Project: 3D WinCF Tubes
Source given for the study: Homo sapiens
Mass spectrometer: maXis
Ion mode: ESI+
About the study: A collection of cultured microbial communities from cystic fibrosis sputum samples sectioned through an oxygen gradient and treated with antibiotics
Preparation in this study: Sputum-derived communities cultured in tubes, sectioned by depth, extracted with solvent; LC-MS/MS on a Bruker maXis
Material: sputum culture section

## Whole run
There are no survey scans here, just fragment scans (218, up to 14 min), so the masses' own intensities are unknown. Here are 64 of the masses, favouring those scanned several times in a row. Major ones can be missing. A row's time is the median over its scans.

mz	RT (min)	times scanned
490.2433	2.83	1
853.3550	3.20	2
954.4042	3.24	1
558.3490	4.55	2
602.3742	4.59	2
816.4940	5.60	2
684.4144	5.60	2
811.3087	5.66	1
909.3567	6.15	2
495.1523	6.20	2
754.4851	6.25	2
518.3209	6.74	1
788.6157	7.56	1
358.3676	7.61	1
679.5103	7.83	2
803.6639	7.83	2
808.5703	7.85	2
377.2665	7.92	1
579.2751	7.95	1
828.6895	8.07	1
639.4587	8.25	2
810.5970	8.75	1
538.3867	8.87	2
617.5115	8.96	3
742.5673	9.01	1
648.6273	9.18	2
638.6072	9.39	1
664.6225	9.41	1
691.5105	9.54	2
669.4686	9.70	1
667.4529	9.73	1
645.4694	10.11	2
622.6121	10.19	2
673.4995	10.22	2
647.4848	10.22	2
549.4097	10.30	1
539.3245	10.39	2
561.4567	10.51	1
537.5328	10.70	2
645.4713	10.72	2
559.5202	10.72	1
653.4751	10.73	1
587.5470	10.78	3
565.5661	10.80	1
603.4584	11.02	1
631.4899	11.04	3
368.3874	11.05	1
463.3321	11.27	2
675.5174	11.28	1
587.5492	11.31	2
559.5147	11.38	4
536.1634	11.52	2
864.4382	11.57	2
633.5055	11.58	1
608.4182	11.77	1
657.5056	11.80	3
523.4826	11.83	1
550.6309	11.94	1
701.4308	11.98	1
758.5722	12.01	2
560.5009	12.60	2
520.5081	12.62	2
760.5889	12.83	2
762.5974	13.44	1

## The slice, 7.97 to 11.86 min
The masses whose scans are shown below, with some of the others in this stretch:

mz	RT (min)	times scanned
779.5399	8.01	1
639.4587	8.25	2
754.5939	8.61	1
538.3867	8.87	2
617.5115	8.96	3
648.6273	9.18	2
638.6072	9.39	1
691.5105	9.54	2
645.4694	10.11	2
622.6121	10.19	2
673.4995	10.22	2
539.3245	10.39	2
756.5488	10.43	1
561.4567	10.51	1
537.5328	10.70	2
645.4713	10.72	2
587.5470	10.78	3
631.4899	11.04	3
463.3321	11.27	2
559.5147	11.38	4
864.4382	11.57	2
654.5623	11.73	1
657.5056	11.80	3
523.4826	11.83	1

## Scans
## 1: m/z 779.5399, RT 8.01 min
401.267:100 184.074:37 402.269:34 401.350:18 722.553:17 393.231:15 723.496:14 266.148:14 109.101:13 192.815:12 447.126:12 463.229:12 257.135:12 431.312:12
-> By mass alone: 109.101 C8H13+.

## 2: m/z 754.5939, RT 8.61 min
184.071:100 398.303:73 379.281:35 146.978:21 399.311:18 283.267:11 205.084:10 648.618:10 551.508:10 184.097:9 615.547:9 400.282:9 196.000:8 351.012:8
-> Best ion formula, uncertain: C43H82N2O6P+. What was isolated is the M+1 isotope of that ion.

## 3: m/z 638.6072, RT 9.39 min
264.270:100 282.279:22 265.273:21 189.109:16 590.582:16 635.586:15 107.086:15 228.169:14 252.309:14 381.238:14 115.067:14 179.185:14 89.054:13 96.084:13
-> Best ion formula, uncertain: C40H80NO4+. Some main peaks are unassigned, so the spectrum may be mixed.

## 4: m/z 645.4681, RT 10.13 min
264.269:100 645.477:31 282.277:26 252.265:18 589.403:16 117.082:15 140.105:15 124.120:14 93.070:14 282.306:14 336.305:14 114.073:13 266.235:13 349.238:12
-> Neutral losses: C4H8 to 589.403. By mass alone: 93.070 C7H9+.

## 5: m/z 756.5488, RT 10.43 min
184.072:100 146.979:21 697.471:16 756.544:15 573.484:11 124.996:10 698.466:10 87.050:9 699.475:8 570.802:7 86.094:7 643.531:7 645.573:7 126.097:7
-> Ion C42H79NO8P+, likely [M+H]+ of C42H78NO8P; structure open.
Fragment ions: 756.544 C42H79NO8P+ (precursor) | 643.531 C41H71O5+ | 573.484 C37H65O4+ | 184.072 C5H15NO4P+

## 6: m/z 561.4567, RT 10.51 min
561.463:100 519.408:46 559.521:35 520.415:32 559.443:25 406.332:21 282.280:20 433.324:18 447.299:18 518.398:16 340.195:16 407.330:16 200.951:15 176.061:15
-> Neutral losses: C3H6 to 519.408.

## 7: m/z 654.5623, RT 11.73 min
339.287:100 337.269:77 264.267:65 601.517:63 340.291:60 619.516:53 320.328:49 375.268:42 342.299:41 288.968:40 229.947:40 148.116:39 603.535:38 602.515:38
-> Best ion formula, uncertain: C39H76NO6+. A better scan would help confirm this. Some main peaks are unassigned, so the spectrum may be mixed.

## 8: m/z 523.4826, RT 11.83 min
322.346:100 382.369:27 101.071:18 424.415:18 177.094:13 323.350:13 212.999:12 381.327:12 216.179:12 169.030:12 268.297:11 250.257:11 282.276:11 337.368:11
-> Formula candidates: C32H63N2O3+, score 0.50. By mass alone: 101.071 C4H9N2O+.

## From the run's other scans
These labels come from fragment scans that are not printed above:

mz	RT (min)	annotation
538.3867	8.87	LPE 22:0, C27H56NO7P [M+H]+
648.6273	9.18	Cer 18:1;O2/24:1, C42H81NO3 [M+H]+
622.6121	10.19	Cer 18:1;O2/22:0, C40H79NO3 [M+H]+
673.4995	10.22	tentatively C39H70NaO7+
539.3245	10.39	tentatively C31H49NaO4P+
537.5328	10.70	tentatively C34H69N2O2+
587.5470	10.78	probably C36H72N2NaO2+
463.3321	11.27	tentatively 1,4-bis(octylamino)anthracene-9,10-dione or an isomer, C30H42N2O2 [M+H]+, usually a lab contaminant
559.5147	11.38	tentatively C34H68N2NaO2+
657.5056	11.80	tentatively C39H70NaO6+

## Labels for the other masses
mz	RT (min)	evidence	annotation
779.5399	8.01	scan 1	unknown
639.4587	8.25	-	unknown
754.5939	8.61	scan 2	perhaps an isotope peak of C43H82N2O6P+
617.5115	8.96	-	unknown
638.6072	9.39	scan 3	tentatively C40H80NO4+ (the spectrum may be mixed)
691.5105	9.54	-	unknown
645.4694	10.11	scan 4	unknown
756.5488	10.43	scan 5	probably C42H78NO8P [M+H]+
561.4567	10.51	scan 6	unknown
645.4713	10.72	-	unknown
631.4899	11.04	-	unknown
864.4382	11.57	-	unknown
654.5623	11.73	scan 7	tentatively C39H76NO6+ (the spectrum may be mixed)
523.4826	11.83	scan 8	unknown